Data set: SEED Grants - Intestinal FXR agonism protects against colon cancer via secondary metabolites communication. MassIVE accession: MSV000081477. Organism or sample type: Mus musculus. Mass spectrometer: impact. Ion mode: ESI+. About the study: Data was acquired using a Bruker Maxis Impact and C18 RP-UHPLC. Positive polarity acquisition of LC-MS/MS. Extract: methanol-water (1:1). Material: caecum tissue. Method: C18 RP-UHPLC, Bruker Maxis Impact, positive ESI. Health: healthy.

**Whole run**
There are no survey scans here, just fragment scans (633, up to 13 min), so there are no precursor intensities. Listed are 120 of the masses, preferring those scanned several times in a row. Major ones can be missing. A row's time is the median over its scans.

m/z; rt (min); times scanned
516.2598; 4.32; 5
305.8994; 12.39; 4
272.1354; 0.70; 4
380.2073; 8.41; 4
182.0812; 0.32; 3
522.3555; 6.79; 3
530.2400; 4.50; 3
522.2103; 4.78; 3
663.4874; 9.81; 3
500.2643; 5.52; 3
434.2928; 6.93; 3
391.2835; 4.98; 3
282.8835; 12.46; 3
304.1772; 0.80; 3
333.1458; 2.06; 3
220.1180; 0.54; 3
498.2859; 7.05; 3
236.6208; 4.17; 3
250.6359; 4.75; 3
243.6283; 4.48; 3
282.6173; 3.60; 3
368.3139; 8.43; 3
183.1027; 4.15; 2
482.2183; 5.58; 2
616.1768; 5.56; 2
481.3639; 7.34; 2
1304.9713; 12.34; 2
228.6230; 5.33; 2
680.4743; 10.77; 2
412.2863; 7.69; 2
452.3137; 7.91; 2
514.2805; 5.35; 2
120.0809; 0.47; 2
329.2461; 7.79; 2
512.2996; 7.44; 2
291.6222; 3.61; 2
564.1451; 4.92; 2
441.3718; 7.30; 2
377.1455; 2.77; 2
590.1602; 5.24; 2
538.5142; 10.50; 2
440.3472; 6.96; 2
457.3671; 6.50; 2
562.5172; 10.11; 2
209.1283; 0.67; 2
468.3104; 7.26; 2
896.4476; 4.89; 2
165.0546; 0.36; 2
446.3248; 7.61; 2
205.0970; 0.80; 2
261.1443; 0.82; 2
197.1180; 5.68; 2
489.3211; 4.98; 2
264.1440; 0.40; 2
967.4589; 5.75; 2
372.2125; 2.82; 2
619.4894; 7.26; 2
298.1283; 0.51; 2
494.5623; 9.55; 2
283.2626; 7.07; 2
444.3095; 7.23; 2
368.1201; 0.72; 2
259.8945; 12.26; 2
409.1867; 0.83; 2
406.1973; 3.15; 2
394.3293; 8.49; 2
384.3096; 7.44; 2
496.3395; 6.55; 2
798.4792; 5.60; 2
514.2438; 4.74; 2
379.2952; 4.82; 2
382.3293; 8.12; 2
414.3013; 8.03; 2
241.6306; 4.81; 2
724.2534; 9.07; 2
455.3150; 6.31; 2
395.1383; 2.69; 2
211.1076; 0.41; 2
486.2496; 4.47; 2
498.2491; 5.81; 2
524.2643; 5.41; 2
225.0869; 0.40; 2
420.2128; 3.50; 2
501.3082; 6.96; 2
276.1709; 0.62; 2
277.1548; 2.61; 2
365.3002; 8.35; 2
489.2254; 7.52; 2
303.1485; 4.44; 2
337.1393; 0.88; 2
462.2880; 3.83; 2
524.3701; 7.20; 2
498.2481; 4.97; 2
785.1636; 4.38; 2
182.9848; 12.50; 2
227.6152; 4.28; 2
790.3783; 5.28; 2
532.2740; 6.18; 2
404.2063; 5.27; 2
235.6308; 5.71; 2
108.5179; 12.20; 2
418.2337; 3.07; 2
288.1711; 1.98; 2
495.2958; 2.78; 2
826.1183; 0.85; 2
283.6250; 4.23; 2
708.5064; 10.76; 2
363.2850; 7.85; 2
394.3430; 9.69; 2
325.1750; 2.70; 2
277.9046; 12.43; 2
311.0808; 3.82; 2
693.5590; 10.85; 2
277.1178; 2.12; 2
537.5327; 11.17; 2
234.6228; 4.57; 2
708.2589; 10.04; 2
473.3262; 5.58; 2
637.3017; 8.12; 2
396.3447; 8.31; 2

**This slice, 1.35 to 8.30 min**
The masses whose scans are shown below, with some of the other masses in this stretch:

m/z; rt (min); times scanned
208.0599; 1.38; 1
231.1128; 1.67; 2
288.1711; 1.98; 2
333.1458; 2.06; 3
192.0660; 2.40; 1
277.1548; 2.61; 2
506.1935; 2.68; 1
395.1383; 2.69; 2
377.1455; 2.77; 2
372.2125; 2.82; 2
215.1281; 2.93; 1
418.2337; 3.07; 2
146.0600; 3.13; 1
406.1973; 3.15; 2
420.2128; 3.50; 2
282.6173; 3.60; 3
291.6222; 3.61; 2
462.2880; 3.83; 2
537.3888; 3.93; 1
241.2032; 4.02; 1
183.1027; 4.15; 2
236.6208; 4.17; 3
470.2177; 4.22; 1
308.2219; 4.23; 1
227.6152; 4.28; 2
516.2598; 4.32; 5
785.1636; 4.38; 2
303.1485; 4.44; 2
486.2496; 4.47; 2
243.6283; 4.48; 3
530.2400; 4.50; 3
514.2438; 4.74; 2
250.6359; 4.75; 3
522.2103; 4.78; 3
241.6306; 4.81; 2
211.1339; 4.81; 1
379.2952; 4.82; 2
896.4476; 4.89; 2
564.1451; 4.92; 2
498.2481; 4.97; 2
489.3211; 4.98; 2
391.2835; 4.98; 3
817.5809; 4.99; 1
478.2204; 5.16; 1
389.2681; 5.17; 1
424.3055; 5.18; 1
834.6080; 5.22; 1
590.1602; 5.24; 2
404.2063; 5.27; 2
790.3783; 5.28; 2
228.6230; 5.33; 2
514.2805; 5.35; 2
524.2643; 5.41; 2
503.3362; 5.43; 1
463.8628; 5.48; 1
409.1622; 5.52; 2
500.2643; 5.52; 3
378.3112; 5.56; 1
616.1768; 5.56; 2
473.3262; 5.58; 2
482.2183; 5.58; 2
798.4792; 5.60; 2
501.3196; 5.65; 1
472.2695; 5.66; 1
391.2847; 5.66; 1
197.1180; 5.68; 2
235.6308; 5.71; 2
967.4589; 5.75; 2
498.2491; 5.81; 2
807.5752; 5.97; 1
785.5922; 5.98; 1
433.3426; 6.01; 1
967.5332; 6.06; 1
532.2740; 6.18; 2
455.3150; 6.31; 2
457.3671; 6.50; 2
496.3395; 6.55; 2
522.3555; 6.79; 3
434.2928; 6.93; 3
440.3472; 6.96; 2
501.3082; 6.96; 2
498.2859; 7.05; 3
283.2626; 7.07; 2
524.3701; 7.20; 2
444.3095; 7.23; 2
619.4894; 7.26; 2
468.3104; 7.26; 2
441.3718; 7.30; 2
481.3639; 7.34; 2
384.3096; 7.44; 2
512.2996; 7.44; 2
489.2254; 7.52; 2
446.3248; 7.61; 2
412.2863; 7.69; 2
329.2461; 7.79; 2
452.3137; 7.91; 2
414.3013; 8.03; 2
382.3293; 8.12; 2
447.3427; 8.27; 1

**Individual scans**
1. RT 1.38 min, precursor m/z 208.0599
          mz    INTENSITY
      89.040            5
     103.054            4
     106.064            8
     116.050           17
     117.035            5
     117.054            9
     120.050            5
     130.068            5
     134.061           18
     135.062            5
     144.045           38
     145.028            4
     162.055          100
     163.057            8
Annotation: Likely formula C10H9NO4 ([M+H]+, ion C10H10NO4+).
Assigned peaks:
- 103.054 C8H7+
- 116.050 C8H6N+
- 134.061 C8H8NO+
- 144.045 C9H6NO+
- 162.055 C9H8NO2+
Structure candidates for C10H9NO4 [M+H]+, most likely first:
- 2-(7-hydroxy-2-oxo-1,3-dihydroindol-3-yl)acetic acid, O=C(O)CC1C(=O)Nc2c(O)cccc21: 14%
- 2-(6-hydroxy-2-oxo-1,3-dihydroindol-3-yl)acetic acid, O=C(O)CC1C(=O)Nc2cc(O)ccc21: 5%
- 2-(5-hydroxy-2-oxo-1,3-dihydroindol-3-yl)acetic acid, O=C(O)CC1C(=O)Nc2ccc(O)cc21 (in silico): 3%
- none of these: 78%

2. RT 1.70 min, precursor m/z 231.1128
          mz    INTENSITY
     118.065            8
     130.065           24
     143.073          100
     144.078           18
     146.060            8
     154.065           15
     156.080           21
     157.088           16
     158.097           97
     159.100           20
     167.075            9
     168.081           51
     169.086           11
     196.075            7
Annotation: Tetrahydroharman-3-carboxylic acid, C13H14N2O2, [M+H]+, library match (level 2). SMILES CC1NC(C(=O)O)Cc2c1[nH]c1ccccc21.
Assigned peaks:
- 118.065 C8H8N+
- 130.065 C9H8N+ indolylmethyl (quinolinium)
- 143.073 C10H9N+•
- 146.060 C9H8NO+
- 154.065 C11H8N+
- 156.080 C11H10N+
- 157.088 C11H11N+•
- 158.097 C11H12N+
- 168.081 C12H10N+

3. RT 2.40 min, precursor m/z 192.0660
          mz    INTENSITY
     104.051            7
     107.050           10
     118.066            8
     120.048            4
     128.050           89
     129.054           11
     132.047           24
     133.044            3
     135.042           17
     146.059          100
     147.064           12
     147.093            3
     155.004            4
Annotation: C10H9NO3, seen as [M+H]+. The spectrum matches (2-oxo-2,3-dihydro-1H-indol-3-yl)acetic acid, OC(=O)CC1C(O)=Nc2ccccc21 (MSI level 2).
Assigned peaks:
- 118.066 C8H8N+
- 128.050 C9H6N+
- 146.059 C9H8NO+

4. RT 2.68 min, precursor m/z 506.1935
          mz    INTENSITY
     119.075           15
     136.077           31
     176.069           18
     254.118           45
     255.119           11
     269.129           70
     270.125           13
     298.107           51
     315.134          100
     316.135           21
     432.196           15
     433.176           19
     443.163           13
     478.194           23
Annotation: Likely formula C27H27N3O7 ([M+H]+, ion C27H28N3O7+). Class: Carboxylic acids and derivatives.
Assigned peaks:
- 176.069 C10H10NO2+
- 254.118 C16H16NO2+
- 269.129 C16H17N2O2+
- 298.107 C17H16NO4+
- 315.134 C17H19N2O4+
- 433.176 C25H25N2O5+
- 478.194 C26H28N3O6+
Structure candidates for C27H27N3O7 [M+H]+, most likely first:
- NC1Cc2ccc(O)c(c2)Oc2ccc(cc2)CC(C(=O)O)NC(=O)C(Cc2ccc(O)cc2)NC1=O (in silico): 14%
- NC1Cc2ccc(cc2)Oc2cc(ccc2O)CC(C(=O)O)N=C(O)C(Cc2ccc(O)cc2)N=C1O (in silico): 3%
- none of these: 83%

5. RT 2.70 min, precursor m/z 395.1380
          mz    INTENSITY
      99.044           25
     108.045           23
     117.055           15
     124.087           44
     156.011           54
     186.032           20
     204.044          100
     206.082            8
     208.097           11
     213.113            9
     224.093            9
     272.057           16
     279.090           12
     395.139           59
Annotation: Likely formula C17H22N4O5S ([M+H]+, ion C17H23N4O5S+).
Assigned peaks:
- 99.044 C5H7O2+
- 108.045 C6H6NO+
- 117.055 C5H9O3+
- 124.087 C6H10N3+
- 156.011 C6H6NO2S+
- 206.082 C11H12NO3+
- 208.097 C11H14NO3+
- 224.093 C11H14NO4+
- 279.090 C12H15N4O2S+
- 395.139 precursor
Structure candidates for C17H22N4O5S [M+H]+, most likely first:
- Cc1cc(C)nc(NS(=O)(=O)c2ccc(NC3CC(O)C(CO)O3)cc2)n1 (in silico): 17%
- none of these: 83%

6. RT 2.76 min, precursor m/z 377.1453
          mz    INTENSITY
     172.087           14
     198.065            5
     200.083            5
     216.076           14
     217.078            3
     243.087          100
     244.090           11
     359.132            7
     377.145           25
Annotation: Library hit: Riboflavin; C17H20N4O6; [M+H]+; Cc1cc2nc3c(=O)[nH]c(=O)nc-3n(CC(O)C(O)C(O)CO)c2cc1C. Isomers are not excluded.
Assigned peaks:
- 172.087 C10H10N3+
- 198.065 C11H8N3O+
- 359.132 C17H19N4O5+
- 377.145 precursor

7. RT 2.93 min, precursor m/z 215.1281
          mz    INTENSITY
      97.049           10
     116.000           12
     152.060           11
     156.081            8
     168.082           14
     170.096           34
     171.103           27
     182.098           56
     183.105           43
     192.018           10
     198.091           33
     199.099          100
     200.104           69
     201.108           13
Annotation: Small ions: 170.096 C12H12N+, 156.081 C11H10N+.

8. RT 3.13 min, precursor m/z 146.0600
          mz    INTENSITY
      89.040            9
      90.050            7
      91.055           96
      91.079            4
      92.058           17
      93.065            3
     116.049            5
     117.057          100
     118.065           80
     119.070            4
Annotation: Composition C9H8NO+; not identified further.
Assigned peaks:
- 89.040 C7H5+
- 116.049 C8H6N+
- 117.057 C8H7N+•
- 118.065 C8H8N+

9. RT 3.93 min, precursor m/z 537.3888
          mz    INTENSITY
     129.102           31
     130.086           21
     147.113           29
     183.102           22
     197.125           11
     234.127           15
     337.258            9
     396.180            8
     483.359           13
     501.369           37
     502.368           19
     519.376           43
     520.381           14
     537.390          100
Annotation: Likely formula C30H52N2O6 ([M+H]+, ion C30H53N2O6+).
Assigned peaks:
- 129.102 C6H13N2O+
- 130.086 C6H12NO2+
- 147.113 C6H15N2O2+
- 183.102 C10H15O3+
- 234.127 C17H16N+
- 337.258 C17H37O6+
- 483.359 C30H47N2O3+
- 501.369 C30H49N2O4+
- 519.376 C30H51N2O5+
- 537.390 precursor

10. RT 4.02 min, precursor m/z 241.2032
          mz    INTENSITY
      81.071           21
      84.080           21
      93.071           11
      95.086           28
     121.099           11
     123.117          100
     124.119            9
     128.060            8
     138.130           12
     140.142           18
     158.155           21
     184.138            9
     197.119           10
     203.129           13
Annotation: Small ions: 140.142 C9H18N+, 84.080 C5H10N+.

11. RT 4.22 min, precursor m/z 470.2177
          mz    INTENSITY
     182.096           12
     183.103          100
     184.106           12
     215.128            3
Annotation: Ranked ion formulas (unconfirmed): C21H37NNaO7S+, score 0.22.

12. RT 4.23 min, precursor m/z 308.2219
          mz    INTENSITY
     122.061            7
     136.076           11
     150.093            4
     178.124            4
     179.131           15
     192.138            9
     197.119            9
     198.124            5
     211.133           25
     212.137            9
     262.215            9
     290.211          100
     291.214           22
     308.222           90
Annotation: Likely formula C18H29NO3 ([M+H]+, ion C18H30NO3+).
Assigned peaks:
- 122.061 C7H8NO+
- 136.076 C8H10NO+
- 179.131 C11H17NO+•
- 192.138 C12H18NO+
- 211.133 C12H19O3+
- 262.215 C17H28NO+
- 290.211 C18H28NO2+
- 308.222 precursor

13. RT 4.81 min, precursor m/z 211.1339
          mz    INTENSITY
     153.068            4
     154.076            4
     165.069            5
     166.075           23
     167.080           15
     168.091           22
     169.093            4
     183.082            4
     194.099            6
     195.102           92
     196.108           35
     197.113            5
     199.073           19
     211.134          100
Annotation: Neutral losses: C2H7N to 166.075. Ranked ion formulas (unconfirmed): C12H19O3+, score 0.10.

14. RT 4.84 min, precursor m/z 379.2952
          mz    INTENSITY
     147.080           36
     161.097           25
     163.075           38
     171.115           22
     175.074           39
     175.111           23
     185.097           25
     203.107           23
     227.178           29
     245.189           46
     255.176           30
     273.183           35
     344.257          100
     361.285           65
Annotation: Best ion formula, uncertain: C22H39N2O3+.
Assigned peaks:
- 147.080 C10H11O+
- 161.097 C11H13O+
- 163.075 C10H11O2+
- 175.074 C11H11O2+
- 175.111 C12H15O+
- 185.097 C13H13O+
- 203.107 C13H15O2+
- 245.189 C17H25O+
- 344.257 C22H34NO2+
- 361.285 C22H37N2O2+

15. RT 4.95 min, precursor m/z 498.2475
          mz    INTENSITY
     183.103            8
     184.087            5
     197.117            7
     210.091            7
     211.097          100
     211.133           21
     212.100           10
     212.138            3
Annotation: Ranked ion formulas (unconfirmed): C26H37NNaO7+, score 0.09.

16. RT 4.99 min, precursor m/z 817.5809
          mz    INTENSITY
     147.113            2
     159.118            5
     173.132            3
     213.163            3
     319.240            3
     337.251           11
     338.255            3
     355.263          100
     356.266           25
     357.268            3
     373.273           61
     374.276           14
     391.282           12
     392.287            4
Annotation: Composition C48H81O10+; not identified further.
Assigned peaks:
- 337.251 C24H33O+
- 355.263 C24H35O2+
- 373.273 C24H37O3+
- 391.282 C24H39O4+

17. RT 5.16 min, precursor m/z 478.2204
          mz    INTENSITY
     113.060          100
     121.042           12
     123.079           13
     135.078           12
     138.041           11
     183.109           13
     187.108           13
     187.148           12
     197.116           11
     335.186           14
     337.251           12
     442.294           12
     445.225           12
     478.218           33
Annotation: Ranked ion formulas (unconfirmed): C20H36N3O8S+, score 0.08.

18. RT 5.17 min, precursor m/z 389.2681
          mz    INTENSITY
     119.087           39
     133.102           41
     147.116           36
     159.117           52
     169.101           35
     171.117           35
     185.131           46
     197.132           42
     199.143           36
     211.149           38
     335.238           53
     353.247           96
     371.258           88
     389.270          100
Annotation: Composition C24H37O4+; not identified further.
Assigned peaks:
- 147.116 C11H15+
- 159.117 C12H15+
- 169.101 C13H13+
- 171.117 C13H15+
- 185.131 C14H17+
- 197.132 C15H17+
- 211.149 C16H19+
- 335.238 C24H31O+
- 353.247 C24H33O2+
- 371.258 C24H35O3+
- 389.270 precursor

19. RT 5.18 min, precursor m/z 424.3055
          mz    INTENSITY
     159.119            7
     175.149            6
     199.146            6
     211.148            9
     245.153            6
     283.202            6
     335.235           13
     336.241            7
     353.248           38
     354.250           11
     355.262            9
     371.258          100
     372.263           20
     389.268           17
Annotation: Likely formula C24H38O5 ([M+NH4]+, ion C24H42NO5+).
Assigned peaks:
- 175.149 C13H19+
- 211.148 C16H19+
- 335.235 C24H31O+
- 353.248 C24H33O2+
- 371.258 C24H35O3+
- 389.268 C24H37O4+
Structure candidates for C24H38O5 [M+NH4]+, most likely first:
- 3-alpha-7-beta-12-keto, CC(CCC(=O)O)C1CCC2C3C(O)CC4CC(O)CCC4(C)C3CC(=O)C12C: 21%
- 3beta,7alpha,12alpha-Trihydroxychol-5-en-24-oic Acid, CC(CCC(=O)O)C1CCC2C3C(O)C=C4CC(O)CCC4(C)C3CC(O)C12C: 9%
- 3-Dehydrocholic acid, CC(CCC(=O)O)C1CCC2C3C(O)CC4CC(=O)CCC4(C)C3CC(O)C12C: 8%
- 7-Ketodeoxycholic acid, CC(CCC(=O)O)C1CCC2C3C(=O)CC4CC(O)CCC4(C)C3CC(O)C12C: 7%
- CC(CCC(=O)O)C1CCC2C3C(O)CC4CC(O)CCC4(C)C3C(=O)CC12C: 4%
- none of these: 51%

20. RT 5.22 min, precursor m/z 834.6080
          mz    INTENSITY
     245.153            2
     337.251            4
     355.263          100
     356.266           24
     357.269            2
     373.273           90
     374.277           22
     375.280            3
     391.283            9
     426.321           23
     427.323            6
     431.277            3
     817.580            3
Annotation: Composition C48H84NO10+; not identified further. Class: Steroids and steroid derivatives.
Assigned peaks:
- 355.263 C24H35O2+
- 373.273 C24H37O3+
- 391.283 C24H39O4+
- 426.321 C24H44NO5+

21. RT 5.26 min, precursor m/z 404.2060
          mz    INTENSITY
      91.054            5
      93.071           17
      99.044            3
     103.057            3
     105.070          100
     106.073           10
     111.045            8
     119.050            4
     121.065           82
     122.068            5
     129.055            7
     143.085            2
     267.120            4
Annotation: Likely formula C22H26O6 ([M+NH4]+, ion C22H30NO6+).
Assigned peaks:
- 91.054 C7H7+
- 93.071 C7H9+
- 105.070 C8H9+
- 111.045 C6H7O2+
- 121.065 C8H9O+
- 129.055 C6H9O3+
Structure candidates for C22H26O6 [M+NH4]+, most likely first:
- Cc1ccc(C2OC3COC(c4ccc(C)cc4)OC3C(C(O)CO)O2)cc1: 47%
- Cc1ccc(C2OCC(C(O)C(O)C3COC(c4ccc(C)cc4)O3)O2)cc1: 9%
- Cc1ccccc1C1OC2COC(c3ccccc3C)OC2C(C(O)CO)O1: 4%
- Cc1ccc(C2OCC(C3OC(c4ccc(C)cc4)OC3C(O)CO)O2)cc1: 3%
- none of these: 37%

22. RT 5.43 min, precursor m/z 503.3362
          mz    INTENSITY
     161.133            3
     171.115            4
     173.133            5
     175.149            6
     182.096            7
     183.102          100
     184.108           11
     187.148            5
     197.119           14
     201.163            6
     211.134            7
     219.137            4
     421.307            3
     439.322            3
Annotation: Likely formula C30H46O6 ([M+H]+, ion C30H47O6+). This scan alone may not settle the call.
Assigned peaks:
- 173.133 C13H17+
- 175.149 C13H19+
- 183.102 C10H15O3+
- 187.148 C14H19+
- 201.163 C15H21+
- 211.134 C12H19O3+
Structure candidates for C30H46O6 [M+H]+, most likely first:
- ilexgeninA, CC1CCC2(C(=O)O)CCC3(C)C(=CCC4C5(C)CCC(O)C(C)(C(=O)O)C5CCC43C)C2C1(C)O: 16%
- Medicagenic acid, CC1(C)CCC2(C(=O)O)CCC3(C)C(=CCC4C5(C)CC(O)C(O)C(C)(C(=O)O)C5CCC43C)C2C1: 4%
- none of these: 80%

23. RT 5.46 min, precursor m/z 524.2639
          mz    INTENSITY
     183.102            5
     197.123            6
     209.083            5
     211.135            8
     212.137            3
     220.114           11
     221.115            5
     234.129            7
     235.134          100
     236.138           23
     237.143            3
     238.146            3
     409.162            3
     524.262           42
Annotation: Best ion formula, uncertain: C30H38NO7+. This scan alone may not settle the call.
Assigned peaks:
- 183.102 C10H15O3+
- 234.129 C17H16N+
- 235.134 C14H19O3+
- 524.262 precursor

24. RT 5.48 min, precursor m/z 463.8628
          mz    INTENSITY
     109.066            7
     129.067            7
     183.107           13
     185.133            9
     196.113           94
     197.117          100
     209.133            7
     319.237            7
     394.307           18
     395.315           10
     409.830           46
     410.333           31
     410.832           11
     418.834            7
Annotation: Neutral losses: 3 H2O to 409.830.

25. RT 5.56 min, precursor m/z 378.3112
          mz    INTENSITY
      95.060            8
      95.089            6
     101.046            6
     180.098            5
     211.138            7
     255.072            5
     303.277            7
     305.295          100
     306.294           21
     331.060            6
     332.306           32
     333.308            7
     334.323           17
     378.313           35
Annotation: Likely formula C22H39N3O2 ([M+H]+, ion C22H40N3O2+). This scan alone may not settle the call.
Assigned peaks:
- 95.060 C5H7N2+
- 305.295 C20H37N2+
- 332.306 C21H38N3+
- 334.323 C21H40N3+
- 378.313 precursor
Structure candidates for C22H39N3O2 [M+H]+, most likely first:
- CCCCCCCCCCCCCCCC1NC(C(=O)O)Cc2[nH]cnc21 (in silico): 17%
- none of these: 83%

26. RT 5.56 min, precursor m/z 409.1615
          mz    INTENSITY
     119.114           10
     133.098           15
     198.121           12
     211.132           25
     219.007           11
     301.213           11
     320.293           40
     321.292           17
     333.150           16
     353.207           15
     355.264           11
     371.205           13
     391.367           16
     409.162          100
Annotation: Best ion formula, uncertain: C22H26NaO6+.

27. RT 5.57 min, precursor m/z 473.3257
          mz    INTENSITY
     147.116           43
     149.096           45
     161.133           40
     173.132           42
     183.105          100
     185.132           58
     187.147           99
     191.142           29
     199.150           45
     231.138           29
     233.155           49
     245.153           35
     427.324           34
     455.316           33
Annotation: Likely formula C29H44O5 ([M+H]+, ion C29H45O5+).
Assigned peaks:
- 147.116 C11H15+
- 149.096 C10H13O+
- 161.133 C12H17+
- 173.132 C13H17+
- 185.132 C14H17+
- 187.147 C14H19+
- 191.142 C13H19O+
- 231.138 C15H19O2+
- 233.155 C15H21O2+
- 245.153 C16H21O2+
- 455.316 C29H43O4+

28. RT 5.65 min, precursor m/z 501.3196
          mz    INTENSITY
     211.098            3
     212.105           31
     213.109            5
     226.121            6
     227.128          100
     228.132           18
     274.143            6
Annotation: Composition C30H45O6+; not identified further.
Assigned peaks:
- 212.105 C11H16O4+•
- 227.128 C12H19O4+

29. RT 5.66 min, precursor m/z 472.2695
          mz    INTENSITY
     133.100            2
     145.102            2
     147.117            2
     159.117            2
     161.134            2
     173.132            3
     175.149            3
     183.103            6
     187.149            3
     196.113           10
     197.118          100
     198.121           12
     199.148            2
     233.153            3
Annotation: Best ion formula, uncertain: C27H38NO6+. This scan alone may not settle the call.
Assigned peaks:
- 196.113 C14H14N+
- 197.118 C11H17O3+
Structure candidates for C27H34O6 [M+NH4]+, most likely first:
- C=C1CCC2C(C)(CO)C(O)CCC2(C)C1CC=C1C(=O)OCC1OC(=O)c1ccccc1: 17%
- none of these: 83%

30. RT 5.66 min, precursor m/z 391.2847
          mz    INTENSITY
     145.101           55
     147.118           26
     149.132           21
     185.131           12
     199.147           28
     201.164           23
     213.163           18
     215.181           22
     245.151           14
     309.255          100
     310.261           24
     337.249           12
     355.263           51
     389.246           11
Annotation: [M+H]+ of C24H38O4; best candidate, uncertain: 12-Ketolithocholic acid, CC(CCC(=O)O)C1CCC2C3CCC4CC(O)CCC4(C)C3CC(=O)C12C.
Assigned peaks:
- 145.101 C11H13+
- 149.132 C11H17+
- 199.147 C15H19+
- 201.164 C15H21+
- 213.163 C16H21+
- 309.255 C23H33+
- 355.263 C24H35O2+
Structure candidates for C24H38O4 [M+H]+, most likely first:
- 12-Ketolithocholic acid, CC(CCC(=O)O)C1CCC2C3CCC4CC(O)CCC4(C)C3CC(=O)C12C: 54%
- CC(CC(O)C(=O)O)C1CCC2C3CCC4CCCCC4(C)C3CC(=O)C12C: 5%
- 7beta-Hydroxy-12-oxo-5beta-cholan-24-oic Acid, CC(CCC(=O)O)C1CCC2C3C(O)CC4CCCCC4(C)C3CC(=O)C12C: 4%
- none of these: 37%

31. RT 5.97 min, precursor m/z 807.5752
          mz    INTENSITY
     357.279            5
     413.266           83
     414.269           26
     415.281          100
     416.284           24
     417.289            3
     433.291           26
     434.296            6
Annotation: Composition C48H80NaO8+; not identified further. Class: Steroids and steroid derivatives.
Assigned peaks:
- 357.279 C24H37O2+

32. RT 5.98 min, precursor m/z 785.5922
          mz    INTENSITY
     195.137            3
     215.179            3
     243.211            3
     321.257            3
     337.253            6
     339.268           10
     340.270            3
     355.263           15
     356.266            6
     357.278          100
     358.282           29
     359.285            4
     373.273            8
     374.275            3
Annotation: Composition C48H81O8+; not identified further.
Assigned peaks:
- 337.253 C24H33O+
- 339.268 C24H35O+
- 355.263 C24H35O2+
- 357.278 C24H37O2+
- 373.273 C24H37O3+

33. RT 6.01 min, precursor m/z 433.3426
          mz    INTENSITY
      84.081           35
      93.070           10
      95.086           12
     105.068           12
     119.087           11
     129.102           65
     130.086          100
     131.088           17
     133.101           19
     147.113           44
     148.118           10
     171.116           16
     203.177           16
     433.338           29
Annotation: [M+H]+ of FA 20:4 amide of lysine, C26H44N2O3.
Assigned peaks:
- 84.081 C5H10N+
- 93.070 C7H9+
- 95.086 C7H11+
- 129.102 C6H13N2O+
- 130.086 C6H12NO2+
- 133.101 C10H13+
- 147.113 C6H15N2O2+
- 171.116 C13H15+
- 433.338 precursor

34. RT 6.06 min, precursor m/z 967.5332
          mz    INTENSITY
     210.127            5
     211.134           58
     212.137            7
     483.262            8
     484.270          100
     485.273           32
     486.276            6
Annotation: Tentatively the lipid LPS 15:0 (C21H42NO9P, [2M+H]+). Another ion of the same compound would help confirm this.
Assigned peaks:
- 210.127 C15H16N+
- 211.134 C12H19O3+

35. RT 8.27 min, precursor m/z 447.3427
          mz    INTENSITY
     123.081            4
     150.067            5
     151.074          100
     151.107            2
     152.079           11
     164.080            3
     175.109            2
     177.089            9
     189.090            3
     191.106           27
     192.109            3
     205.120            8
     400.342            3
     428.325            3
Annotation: Tentatively 13'-Carboxy-gamma-tocopherol, Cc1c(O)cc2c(c1C)OC(C)(CCCC(C)CCCC(C)CCCC(C)C(=O)O)CC2 or a related isomer (C28H46O4, [M+H]+).
Assigned peaks:
- 151.074 C9H11O2+
- 191.106 C12H15O2+
- 205.120 C13H17O2+

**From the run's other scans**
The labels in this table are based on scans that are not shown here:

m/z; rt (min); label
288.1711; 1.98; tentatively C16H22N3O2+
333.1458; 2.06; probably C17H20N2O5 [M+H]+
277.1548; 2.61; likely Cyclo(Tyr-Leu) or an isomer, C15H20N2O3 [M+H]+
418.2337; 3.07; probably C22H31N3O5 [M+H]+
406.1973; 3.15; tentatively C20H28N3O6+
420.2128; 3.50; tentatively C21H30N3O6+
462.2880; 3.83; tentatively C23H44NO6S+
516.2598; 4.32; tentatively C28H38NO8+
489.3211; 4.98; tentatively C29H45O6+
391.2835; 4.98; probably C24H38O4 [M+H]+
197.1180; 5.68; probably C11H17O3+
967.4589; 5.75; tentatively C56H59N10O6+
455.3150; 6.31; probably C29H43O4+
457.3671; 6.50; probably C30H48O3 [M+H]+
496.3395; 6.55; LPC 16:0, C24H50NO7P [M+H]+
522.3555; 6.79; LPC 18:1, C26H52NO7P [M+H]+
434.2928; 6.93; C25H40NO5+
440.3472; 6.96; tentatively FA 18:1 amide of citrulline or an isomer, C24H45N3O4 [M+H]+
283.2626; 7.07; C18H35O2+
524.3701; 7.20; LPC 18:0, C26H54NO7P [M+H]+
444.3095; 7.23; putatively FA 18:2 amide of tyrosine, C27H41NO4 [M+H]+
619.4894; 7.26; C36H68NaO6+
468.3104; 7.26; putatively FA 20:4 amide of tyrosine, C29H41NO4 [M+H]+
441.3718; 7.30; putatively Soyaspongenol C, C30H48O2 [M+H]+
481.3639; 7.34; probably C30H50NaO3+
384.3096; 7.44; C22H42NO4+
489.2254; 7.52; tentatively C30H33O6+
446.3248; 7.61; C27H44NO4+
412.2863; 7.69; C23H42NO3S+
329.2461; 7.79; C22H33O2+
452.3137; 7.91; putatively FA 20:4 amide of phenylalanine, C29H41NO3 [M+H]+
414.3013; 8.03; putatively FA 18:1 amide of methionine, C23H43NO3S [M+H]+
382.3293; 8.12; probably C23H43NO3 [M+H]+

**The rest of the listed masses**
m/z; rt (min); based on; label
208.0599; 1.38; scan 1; probably C10H9NO4 [M+H]+
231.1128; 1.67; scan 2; putatively Tetrahydroharman-3-carboxylic acid, C13H14N2O2 [M+H]+
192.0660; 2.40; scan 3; putatively (2-oxo-2,3-dihydro-1H-indol-3-yl)acetic acid, C10H9NO3 [M+H]+
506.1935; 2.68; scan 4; probably C27H27N3O7 [M+H]+
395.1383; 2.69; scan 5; probably C17H22N4O5S [M+H]+
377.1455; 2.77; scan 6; putatively Riboflavin, C17H20N4O6 [M+H]+
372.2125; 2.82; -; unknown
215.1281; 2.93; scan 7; unknown
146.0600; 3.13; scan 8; C9H8NO+
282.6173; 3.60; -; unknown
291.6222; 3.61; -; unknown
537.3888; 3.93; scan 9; probably C30H52N2O6 [M+H]+
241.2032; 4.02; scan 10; unknown
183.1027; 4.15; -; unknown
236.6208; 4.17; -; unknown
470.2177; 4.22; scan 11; unknown
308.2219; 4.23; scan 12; probably C18H29NO3 [M+H]+
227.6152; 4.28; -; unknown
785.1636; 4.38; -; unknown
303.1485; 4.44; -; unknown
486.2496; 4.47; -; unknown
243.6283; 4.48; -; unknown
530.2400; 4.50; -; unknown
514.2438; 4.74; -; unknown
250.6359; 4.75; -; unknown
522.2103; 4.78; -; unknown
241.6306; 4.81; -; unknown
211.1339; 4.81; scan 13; unknown
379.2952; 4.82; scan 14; tentatively C22H39N2O3+
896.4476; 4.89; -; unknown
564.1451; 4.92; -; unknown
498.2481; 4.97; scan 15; unknown
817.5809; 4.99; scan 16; C48H81O10+
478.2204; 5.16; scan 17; unknown
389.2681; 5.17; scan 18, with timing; probably [M+H-H2O]+ of the molecule that gives 424.3055 (C24H38O5)
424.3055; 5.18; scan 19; probably C24H38O5 [M+NH4]+
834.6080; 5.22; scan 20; C48H84NO10+
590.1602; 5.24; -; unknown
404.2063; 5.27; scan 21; probably C22H26O6 [M+NH4]+
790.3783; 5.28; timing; probably [2M+NH4]+ of the molecule that gives 404.2063 (C22H26O6)
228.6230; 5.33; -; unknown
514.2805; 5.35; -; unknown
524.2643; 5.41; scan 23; tentatively C30H38NO7+
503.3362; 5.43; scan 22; probably C30H46O6 [M+H]+
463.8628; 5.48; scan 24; unknown
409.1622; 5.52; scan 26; tentatively C22H26NaO6+
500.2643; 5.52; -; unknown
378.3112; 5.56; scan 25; probably C22H39N3O2 [M+H]+
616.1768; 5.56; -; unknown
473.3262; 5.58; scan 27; probably C29H44O5 [M+H]+
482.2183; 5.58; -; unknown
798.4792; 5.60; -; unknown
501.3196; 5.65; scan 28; C30H45O6+
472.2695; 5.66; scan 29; tentatively C27H38NO6+
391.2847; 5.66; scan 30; tentatively 12-Ketolithocholic acid, C24H38O4 [M+H]+
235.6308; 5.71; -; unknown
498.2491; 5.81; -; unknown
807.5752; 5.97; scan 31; C48H80NaO8+
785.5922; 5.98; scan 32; C48H81O8+
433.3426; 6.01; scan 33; FA 20:4 amide of lysine, C26H44N2O3 [M+H]+
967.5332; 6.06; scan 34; tentatively LPS 15:0, C21H42NO9P [2M+H]+
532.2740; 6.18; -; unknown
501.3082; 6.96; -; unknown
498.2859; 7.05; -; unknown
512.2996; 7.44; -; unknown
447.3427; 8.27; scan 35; tentatively 13'-Carboxy-gamma-tocopherol or an isomer, C28H46O4 [M+H]+

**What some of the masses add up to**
- At 5.18 min, 2 masses probably come from one molecule, C24H38O5: 424.3055 [M+NH4]+ and 389.2681 [M+H-H2O]+.
- At 5.27 min, 2 masses probably come from one molecule, C22H26O6: 404.2063 [M+NH4]+ and 790.3783 [2M+NH4]+.